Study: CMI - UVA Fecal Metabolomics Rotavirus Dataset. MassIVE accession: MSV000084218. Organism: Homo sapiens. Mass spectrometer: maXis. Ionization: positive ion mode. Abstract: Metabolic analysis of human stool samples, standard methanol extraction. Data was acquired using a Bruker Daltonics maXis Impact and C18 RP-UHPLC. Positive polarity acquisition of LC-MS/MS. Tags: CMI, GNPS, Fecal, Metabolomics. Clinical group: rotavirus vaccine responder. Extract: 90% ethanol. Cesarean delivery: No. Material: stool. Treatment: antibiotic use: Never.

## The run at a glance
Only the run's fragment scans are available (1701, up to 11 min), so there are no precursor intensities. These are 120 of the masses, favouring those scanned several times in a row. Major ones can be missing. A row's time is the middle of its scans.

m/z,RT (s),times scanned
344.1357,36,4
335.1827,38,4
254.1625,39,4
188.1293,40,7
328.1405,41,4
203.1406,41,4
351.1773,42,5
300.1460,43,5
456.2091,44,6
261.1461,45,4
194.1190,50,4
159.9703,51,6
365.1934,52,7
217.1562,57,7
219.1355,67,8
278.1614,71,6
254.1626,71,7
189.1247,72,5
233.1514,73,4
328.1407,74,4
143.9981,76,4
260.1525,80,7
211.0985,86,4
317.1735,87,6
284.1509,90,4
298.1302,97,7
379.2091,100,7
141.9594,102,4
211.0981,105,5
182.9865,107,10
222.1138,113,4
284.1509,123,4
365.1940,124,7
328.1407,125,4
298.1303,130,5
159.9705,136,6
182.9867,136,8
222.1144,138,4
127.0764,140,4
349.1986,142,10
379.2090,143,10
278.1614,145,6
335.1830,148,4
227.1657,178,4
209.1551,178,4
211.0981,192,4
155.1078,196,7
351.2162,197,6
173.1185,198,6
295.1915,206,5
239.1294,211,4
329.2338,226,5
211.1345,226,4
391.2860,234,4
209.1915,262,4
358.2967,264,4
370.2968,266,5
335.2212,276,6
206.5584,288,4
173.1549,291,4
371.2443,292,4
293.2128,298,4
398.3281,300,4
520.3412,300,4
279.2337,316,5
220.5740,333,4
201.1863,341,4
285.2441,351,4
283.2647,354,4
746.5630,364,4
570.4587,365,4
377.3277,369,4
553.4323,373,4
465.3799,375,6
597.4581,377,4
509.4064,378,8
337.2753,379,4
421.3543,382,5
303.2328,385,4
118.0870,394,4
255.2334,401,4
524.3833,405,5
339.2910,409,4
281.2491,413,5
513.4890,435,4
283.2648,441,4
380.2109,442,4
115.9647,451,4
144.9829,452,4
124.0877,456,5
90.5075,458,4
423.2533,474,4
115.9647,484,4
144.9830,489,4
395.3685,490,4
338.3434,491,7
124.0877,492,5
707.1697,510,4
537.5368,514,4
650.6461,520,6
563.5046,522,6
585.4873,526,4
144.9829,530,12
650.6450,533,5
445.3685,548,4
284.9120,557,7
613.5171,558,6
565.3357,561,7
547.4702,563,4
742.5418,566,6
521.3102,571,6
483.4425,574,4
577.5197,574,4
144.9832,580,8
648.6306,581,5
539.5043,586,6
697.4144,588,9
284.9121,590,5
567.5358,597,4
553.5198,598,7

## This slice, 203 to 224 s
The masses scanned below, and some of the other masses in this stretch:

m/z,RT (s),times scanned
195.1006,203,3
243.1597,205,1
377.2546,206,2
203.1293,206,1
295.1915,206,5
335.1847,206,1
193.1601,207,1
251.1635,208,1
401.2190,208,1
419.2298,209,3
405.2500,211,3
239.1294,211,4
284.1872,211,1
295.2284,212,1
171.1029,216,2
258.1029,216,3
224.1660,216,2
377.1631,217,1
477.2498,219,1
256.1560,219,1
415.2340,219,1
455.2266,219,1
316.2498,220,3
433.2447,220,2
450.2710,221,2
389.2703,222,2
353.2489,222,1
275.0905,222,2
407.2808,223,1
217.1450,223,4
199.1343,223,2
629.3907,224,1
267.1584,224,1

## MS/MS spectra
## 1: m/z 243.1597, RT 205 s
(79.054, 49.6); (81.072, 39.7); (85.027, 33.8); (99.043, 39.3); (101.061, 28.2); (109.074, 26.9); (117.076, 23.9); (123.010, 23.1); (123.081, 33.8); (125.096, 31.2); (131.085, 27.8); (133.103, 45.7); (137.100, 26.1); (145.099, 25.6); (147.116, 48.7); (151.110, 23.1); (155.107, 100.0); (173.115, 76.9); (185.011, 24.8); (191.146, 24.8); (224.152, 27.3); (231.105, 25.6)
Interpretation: Best ion formula, uncertain: C13H23O4+. Much of the strong signal is not assigned to this ion.

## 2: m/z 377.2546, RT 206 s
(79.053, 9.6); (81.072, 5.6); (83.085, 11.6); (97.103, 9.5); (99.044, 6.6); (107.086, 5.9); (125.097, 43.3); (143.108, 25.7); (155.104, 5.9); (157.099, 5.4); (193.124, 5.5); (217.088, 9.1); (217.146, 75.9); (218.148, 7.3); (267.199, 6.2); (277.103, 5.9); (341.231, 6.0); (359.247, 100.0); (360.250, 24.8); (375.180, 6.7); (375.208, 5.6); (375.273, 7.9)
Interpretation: Ranked ion formulas (unconfirmed): C19H37O7+, score 0.95. Top candidate: [M+H]+ of C19H36O7. Assuming C19H37O7+: assigned ions: 359.247 C19H35O6+, 217.146 C11H21O4+, 193.124 C12H17O2+, 143.108 C8H15O2+, 125.097 C8H13O+, 107.086 C8H11+, 99.044 C5H7O2+, 97.103 C7H13+, 83.085 C6H11+. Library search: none.

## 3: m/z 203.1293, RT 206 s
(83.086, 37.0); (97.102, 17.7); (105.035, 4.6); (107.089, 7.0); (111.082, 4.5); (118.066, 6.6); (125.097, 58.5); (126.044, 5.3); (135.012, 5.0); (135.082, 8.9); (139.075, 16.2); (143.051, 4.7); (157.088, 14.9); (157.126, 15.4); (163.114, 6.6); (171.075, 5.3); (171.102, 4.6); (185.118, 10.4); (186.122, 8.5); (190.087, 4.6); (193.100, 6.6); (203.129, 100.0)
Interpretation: Ion C10H19O4+, likely [M+H]+ of C10H18O4; structure open.
Peak formulas, by exact mass:
- 203.129 precursor
- 185.118 C10H17O3+ loss of H2O
- 171.102 C9H15O3+ loss of CH4O
- 157.088 C8H13O3+ loss of C2H6O
- 139.075 C8H11O2+
- 135.082 C9H11O+
- 125.097 C8H13O+ loss of C2H6O3
- 111.082 C7H11O+ loss of C3H8O3
- 105.035 C7H5O+
- 97.102 C7H13+ loss of C3H6O4
- 83.086 C6H11+ loss of C4H8O4

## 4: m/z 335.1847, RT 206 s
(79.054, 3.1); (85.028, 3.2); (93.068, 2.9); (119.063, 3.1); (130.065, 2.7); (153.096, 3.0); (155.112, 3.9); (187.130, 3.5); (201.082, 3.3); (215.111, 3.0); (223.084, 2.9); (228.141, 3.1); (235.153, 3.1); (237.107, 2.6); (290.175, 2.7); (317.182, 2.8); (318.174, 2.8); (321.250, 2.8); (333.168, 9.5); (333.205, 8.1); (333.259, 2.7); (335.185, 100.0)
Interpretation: By mass alone: 130.065 C9H8N+, 79.054 C6H7+. Commonly read as 130.065 (indole methylene), though other structures fit. Formula: undetermined. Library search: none.

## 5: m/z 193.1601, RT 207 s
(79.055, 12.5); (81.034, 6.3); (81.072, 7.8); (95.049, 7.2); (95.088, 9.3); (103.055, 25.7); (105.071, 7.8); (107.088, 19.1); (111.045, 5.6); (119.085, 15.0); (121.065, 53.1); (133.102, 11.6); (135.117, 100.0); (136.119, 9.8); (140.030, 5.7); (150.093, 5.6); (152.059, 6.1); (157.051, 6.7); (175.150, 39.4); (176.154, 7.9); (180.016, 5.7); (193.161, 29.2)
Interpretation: Ion formula C13H21O+; adduct and structure open.
Candidates for C13H20O [M+H]+, with the chance of each:
- Ionone, CC(=O)C=CC1C(C)=CCCC1(C)C: 25%
- beta-ionone, CC(=O)C=CC1=C(C)CCCC1(C)C: 13%
- pseudoionone, CC(=O)C=CC=C(C)CCC=C(C)C: 11%
- other: 51%
Peak formulas, by exact mass:
- 193.161 precursor
- 175.150 C13H19+ loss of H2O
- 135.117 C10H15+ loss of C3H6O
- 133.102 C10H13+ loss of C3H8O
- 121.065 C8H9O+ loss of C5H12
- 105.071 C8H9+ loss of C5H12O
- 103.055 C8H7+
- 95.049 C6H7O+ loss of C7H14
- 81.034 C5H5O+ loss of C8H16
- 79.055 C6H7+ loss of C7H14O

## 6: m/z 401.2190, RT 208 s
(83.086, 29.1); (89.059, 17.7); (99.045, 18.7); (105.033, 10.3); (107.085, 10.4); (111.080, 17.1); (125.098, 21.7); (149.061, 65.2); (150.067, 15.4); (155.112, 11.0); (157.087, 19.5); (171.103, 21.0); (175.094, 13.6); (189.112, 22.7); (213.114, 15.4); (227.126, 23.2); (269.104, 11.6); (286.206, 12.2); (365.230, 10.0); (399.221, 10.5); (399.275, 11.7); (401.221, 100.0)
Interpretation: Best ion formula, uncertain: C20H33O8+.
Peak formulas, by exact mass:
- 401.221 precursor
- 269.104 C13H17O6+ loss of C7H16O2
- 213.114 C11H17O4+ loss of C9H16O4
- 189.112 C9H17O4+
- 171.103 C9H15O3+
- 157.087 C8H13O3+
- 149.061 C9H9O2+
- 111.080 C7H11O+
- 105.033 C7H5O+
- 99.045 C5H7O2+
- 83.086 C6H11+

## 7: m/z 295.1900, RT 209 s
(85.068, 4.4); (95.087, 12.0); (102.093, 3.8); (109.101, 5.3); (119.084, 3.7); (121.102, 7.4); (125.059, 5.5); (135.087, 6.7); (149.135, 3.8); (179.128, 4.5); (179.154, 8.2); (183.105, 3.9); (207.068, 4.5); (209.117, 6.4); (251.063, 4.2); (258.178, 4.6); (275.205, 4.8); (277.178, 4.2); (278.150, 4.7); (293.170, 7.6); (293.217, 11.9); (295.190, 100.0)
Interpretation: By mass alone: 121.102 C9H13+, 102.093 C5H12NO+, 95.087 C7H11+. Formula: undetermined. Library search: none.

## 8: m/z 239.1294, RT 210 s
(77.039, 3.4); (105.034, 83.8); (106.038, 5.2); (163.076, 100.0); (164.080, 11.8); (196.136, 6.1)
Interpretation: Ion C13H19O4+, likely [M+H]+ of C13H18O4; structure open. Likely class: Benzene and substituted derivatives.
Peak formulas, by exact mass:
- 163.076 C10H11O2+ loss of C3H8O2
- 105.034 C7H5O+ loss of C6H14O3

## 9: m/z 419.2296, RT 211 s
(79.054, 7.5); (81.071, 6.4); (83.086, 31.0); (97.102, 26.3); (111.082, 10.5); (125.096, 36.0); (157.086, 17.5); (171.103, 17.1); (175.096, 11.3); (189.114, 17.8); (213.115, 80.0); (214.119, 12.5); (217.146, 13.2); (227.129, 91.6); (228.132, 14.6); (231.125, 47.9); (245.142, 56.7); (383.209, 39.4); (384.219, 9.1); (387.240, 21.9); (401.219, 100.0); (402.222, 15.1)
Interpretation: Best ion formula, uncertain: C20H35O9+.
Peak formulas, by exact mass:
- 401.219 C20H33O8+ loss of H2O
- 383.209 C20H31O7+ loss of 2 H2O
- 231.125 C11H19O5+ loss of C9H16O4
- 227.129 C12H19O4+ loss of C8H16O5
- 217.146 C11H21O4+
- 189.114 C9H17O4+
- 171.103 C9H15O3+
- 125.096 C8H13O+
- 111.082 C7H11O+
- 97.102 C7H13+
- 83.086 C6H11+
- 81.071 C6H9+

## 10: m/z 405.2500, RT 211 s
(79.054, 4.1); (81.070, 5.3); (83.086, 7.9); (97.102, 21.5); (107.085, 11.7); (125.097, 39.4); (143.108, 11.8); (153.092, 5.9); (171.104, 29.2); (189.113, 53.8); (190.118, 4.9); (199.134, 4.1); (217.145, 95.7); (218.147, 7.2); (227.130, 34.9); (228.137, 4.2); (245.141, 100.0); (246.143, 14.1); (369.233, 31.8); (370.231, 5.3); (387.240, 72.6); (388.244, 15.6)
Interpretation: Best ion formula, uncertain: C20H37O8+.
Peak formulas, by exact mass:
- 387.240 C20H35O7+ loss of H2O
- 245.141 C12H21O5+ loss of C8H16O3
- 227.130 C12H19O4+ loss of C8H18O4
- 217.145 C11H21O4+ loss of C9H16O4
- 199.134 C11H19O3+
- 189.113 C9H17O4+
- 171.104 C9H15O3+
- 153.092 C9H13O2+
- 143.108 C8H15O2+
- 125.097 C8H13O+
- 107.085 C8H11+
- 97.102 C7H13+
- 83.086 C6H11+
- 81.070 C6H9+

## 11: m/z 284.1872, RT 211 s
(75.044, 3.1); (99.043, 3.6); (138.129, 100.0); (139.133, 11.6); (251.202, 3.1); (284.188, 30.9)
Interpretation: Best ion formula, uncertain: C15H26NO4+.
Peak formulas, by exact mass:
- 284.188 precursor
- 138.129 C9H16N+ loss of C6H10O4

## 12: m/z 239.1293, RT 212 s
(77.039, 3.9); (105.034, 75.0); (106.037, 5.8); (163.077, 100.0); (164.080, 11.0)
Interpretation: Ion C13H19O4+, likely [M+H]+ of C13H18O4; structure open.
Peak formulas, by exact mass:
- 163.077 C10H11O2+ loss of C3H8O2
- 105.034 C7H5O+ loss of C6H14O3

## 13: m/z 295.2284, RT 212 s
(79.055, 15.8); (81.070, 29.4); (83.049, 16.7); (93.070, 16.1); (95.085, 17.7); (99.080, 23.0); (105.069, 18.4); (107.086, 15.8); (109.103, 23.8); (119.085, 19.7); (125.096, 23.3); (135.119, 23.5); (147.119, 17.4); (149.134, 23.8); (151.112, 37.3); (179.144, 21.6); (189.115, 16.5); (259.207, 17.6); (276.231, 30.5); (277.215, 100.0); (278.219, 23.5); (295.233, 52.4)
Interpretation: Neutral losses: 2 H2O to 259.207. By mass alone: 149.134 C11H17+, 119.085 C9H11+, 107.086 C8H11+, 93.070 C7H9+, 81.070 C6H9+, 79.055 C6H7+. Formula: undetermined. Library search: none.

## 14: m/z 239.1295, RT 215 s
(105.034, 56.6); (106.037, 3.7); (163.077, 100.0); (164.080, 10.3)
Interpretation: Ion C13H19O4+, likely [M+H]+ of C13H18O4; structure open.
Peak formulas, by exact mass:
- 163.077 C10H11O2+ loss of C3H8O2
- 105.034 C7H5O+ loss of C6H14O3

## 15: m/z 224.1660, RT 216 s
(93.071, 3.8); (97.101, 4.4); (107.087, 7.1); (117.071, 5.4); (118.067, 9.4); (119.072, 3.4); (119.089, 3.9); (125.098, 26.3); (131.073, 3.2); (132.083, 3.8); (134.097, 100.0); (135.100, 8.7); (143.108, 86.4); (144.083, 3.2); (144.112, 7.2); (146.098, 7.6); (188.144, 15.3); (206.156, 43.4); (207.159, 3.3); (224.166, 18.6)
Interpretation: Ion C13H22NO2+, likely [M+H]+ of C13H21NO2; structure open.
Peak formulas, by exact mass:
- 224.166 precursor
- 188.144 C13H18N+ loss of 2 H2O
- 146.098 C10H12N+
- 143.108 C8H15O2+ loss of C5H7N
- 134.097 C9H12N+ loss of C4H10O2
- 125.098 C8H13O+ loss of C5H9NO
- 118.067 C8H8N+
- 117.071 C9H9+
- 107.087 C8H11+ loss of C5H11NO2
- 97.101 C7H13+ loss of C6H9NO2

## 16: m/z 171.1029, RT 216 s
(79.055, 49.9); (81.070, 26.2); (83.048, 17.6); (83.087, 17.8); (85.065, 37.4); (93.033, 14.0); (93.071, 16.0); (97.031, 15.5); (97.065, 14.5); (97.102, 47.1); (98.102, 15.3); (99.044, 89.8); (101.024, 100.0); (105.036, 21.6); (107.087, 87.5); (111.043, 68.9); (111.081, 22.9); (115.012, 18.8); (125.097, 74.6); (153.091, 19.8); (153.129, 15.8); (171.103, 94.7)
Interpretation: Ion C9H15O3+, likely [M+H]+ of C9H14O3; structure open.
Peak formulas, by exact mass:
- 171.103 precursor
- 153.091 C9H13O2+ loss of H2O
- 125.097 C8H13O+ loss of CH2O2
- 111.081 C7H11O+ loss of C2H4O2
- 107.087 C8H11+ loss of CH2O2 + H2O
- 101.024 C4H5O3+ loss of C5H10
- 97.102 C7H13+ loss of C2H2O3
- 97.065 C6H9O+ loss of C3H6O2
- 93.071 C7H9+ loss of C2H6O3
- 93.033 C6H5O+
- 85.065 C5H9O+ loss of C4H6O2
- 83.087 C6H11+ loss of C3H4O3
- 81.070 C6H9+ loss of C3H6O3
- 79.055 C6H7+ loss of C3H8O3

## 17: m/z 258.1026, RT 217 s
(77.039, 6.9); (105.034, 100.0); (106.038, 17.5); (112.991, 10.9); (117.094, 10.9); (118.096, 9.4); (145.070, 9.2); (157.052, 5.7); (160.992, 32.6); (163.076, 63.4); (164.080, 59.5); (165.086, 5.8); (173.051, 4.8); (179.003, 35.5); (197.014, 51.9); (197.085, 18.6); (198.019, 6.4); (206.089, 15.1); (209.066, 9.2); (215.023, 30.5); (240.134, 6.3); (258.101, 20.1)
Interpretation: Probably not a sample metabolite as such: calcium adduct ion, CaC10H20NO4+.

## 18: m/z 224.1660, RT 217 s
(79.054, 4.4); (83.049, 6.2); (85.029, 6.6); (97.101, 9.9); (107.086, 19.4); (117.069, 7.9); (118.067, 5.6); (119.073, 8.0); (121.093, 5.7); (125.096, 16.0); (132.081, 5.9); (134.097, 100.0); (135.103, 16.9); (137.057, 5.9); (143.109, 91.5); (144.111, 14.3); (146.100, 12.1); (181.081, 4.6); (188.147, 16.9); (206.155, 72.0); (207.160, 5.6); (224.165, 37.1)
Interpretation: Ion C13H22NO2+, likely [M+H]+ of C13H21NO2; structure open. A better scan would help confirm this.
Peak formulas, by exact mass:
- 224.165 precursor
- 206.155 C13H20NO+ loss of H2O
- 134.097 C9H12N+ loss of C4H10O2
- 125.096 C8H13O+ loss of C5H9NO
- 107.086 C8H11+ loss of C5H11NO2
- 97.101 C7H13+ loss of C6H9NO2
- 85.029 C4H5O2+ loss of C9H17N

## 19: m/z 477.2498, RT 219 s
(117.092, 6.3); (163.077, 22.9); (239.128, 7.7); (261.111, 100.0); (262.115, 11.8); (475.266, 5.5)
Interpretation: Best ion formula, uncertain: C26H37O8+. Another ion of the same compound would help confirm this.

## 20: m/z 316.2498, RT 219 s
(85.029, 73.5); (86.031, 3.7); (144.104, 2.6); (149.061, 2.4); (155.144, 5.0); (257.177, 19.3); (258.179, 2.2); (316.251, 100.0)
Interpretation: acylcarnitine; CAR 10:0; C17H33NO4; [M+H]+.
Peak formulas, by exact mass:
- 316.251 precursor
- 257.177 C14H25O4+ loss of C3H9N
- 155.144 C10H19O+ loss of C7H15NO3
- 85.029 C4H5O2+

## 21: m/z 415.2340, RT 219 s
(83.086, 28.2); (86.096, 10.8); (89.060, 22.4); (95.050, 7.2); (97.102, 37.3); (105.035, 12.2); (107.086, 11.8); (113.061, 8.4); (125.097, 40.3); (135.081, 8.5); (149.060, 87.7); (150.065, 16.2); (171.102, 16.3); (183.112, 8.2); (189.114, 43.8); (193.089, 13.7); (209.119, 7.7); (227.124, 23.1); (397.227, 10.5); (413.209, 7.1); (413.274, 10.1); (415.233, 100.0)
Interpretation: By mass alone: 113.061 C6H9O2+, 107.086 C8H11+, 97.102 C7H13+, 89.060 C4H9O2+, 83.086 C6H11+. Commonly read as 89.060 (polyethylene glycol unit), though other structures fit. Formula: undetermined. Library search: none.

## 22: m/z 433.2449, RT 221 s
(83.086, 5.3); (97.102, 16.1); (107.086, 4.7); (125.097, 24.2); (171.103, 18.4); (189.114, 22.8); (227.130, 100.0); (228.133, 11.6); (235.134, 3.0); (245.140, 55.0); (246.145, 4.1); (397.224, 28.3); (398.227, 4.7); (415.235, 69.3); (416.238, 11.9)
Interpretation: Best ion formula, uncertain: C21H37O9+.
Peak formulas, by exact mass:
- 415.235 C21H35O8+ loss of H2O
- 397.224 C21H33O7+ loss of 2 H2O
- 245.140 C12H21O5+ loss of C9H16O4
- 227.130 C12H19O4+
- 189.114 C9H17O4+
- 171.103 C9H15O3+
- 125.097 C8H13O+
- 107.086 C8H11+
- 97.102 C7H13+
- 83.086 C6H11+

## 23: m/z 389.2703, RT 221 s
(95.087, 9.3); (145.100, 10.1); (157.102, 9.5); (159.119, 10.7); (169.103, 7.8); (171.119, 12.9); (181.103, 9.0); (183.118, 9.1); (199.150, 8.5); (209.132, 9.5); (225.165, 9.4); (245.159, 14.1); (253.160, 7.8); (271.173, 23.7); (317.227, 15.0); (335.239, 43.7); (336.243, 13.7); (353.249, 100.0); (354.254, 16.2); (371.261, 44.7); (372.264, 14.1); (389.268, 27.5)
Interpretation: Ion formula C24H37O4+; adduct and structure open.
Peak formulas, by exact mass:
- 389.268 precursor
- 371.261 C24H35O3+ loss of H2O
- 353.249 C24H33O2+ loss of 2 H2O
- 335.239 C24H31O+ loss of 3 H2O
- 317.227 C24H29+
- 225.165 C17H21+ loss of C7H16O4
- 199.150 C15H19+ loss of C9H18O4
- 183.118 C14H15+
- 181.103 C14H13+
- 171.119 C13H15+
- 169.103 C13H13+
- 159.119 C12H15+
- 157.102 C12H13+
- 95.087 C7H11+

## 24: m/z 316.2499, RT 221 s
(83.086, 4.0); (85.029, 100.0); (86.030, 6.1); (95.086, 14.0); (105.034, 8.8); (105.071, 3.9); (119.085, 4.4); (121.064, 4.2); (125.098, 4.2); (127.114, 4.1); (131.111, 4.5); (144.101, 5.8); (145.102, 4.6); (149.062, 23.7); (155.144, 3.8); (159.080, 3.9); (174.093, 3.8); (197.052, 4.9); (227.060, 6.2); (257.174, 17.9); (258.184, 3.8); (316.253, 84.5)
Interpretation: By mass alone: 95.086 C7H11+, 85.029 C4H5O2+. Ranked ion formulas (unconfirmed): C17H34NO4+, score 0.36. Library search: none.

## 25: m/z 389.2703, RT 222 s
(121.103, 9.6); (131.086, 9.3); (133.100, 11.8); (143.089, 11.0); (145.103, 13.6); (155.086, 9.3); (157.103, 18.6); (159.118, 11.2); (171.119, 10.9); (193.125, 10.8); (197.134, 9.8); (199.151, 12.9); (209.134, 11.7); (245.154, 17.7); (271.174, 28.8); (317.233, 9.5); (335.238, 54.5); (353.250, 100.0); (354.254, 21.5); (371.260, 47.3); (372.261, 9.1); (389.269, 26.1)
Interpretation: Tentatively 7-Ketodeoxycholic acid, CC(CCC(=O)O)C1CCC2C3C(=O)CC4CC(O)CCC4(C)C3CC(O)C12C (C24H38O5, [M+H-H2O]+).
Candidates, with the chance of each:
- 7-Ketodeoxycholic acid, CC(CCC(=O)O)C1CCC2C3C(=O)CC4CC(O)CCC4(C)C3CC(O)C12C as [M+H-H2O]+: 69%
- CC(CCC(=O)O)C1CCC2C3=CCC4CC(O)CCC4(C)C3=CC(O)C21C as [M+H]+: 4%
- other: 27%
Peak formulas, by exact mass:
- 389.269 precursor
- 371.260 C24H35O3+ loss of H2O
- 353.250 C24H33O2+ loss of 2 H2O
- 335.238 C24H31O+ loss of 3 H2O
- 209.134 C16H17+
- 197.134 C15H17+ loss of C9H20O4
- 171.119 C13H15+
- 159.118 C12H15+
- 157.103 C12H13+
- 155.086 C12H11+
- 145.103 C11H13+
- 131.086 C10H11+
- 121.103 C9H13+

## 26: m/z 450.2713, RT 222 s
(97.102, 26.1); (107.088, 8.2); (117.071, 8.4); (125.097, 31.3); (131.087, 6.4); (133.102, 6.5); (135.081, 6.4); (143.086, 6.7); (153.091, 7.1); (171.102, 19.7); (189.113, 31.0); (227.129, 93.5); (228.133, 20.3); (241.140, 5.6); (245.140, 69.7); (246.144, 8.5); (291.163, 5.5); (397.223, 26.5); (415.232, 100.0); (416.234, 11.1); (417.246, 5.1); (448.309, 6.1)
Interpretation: Ion formula C21H40NO9+; adduct and structure open.
Peak formulas, by exact mass:
- 397.223 C21H33O7+ loss of 2 H2O + NH3
- 245.140 C12H21O5+
- 227.129 C12H19O4+
- 189.113 C9H17O4+
- 171.102 C9H15O3+
- 153.091 C9H13O2+
- 143.086 C11H11+
- 135.081 C9H11O+
- 133.102 C10H13+
- 131.087 C10H11+
- 125.097 C8H13O+
- 117.071 C9H9+
- 97.102 C7H13+

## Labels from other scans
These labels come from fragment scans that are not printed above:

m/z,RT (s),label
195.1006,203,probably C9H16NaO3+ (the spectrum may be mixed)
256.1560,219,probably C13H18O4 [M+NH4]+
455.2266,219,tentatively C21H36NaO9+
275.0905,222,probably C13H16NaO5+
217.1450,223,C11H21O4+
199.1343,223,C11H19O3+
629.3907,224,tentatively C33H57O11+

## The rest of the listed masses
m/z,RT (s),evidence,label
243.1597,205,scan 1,tentatively C13H23O4+ (the spectrum may be mixed)
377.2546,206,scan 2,unknown
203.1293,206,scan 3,probably C10H18O4 [M+H]+
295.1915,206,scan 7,unknown
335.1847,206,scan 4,unknown
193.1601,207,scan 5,C13H21O+
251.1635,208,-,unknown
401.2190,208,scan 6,tentatively C20H33O8+
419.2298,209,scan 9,tentatively C20H35O9+
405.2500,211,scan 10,tentatively C20H37O8+
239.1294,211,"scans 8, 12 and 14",probably C13H18O4 [M+H]+
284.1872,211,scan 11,tentatively C15H26NO4+
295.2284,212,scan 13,unknown
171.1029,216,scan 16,probably C9H14O3 [M+H]+
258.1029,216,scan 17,probably a calcium adduct ion
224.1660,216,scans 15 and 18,probably C13H21NO2 [M+H]+
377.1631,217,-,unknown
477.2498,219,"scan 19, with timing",probably [2M+H]+ of the molecule that gives 256.1560 (C13H18O4)
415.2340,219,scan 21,unknown
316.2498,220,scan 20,"CAR 10:0, C17H33NO4 [M+H]+"
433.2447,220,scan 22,tentatively C21H37O9+
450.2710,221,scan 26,C21H40NO9+
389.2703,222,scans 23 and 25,"tentatively 7-Ketodeoxycholic acid, C24H38O5 [M+H-H2O]+"
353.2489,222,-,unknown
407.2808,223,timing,probably [M+H]+ of the molecule that gives 389.2703 (tentatively 7-Ketodeoxycholic acid)
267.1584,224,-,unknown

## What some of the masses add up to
- At 219 s, 2 masses probably come from one molecule, C13H18O4: 256.1560 [M+NH4]+ and 477.2498 [2M+H]+.
- At 222 s, 2 masses probably come from one molecule, tentatively 7-Ketodeoxycholic acid (C24H38O5): 389.2703 [M+H-H2O]+ and 407.2808 [M+H]+.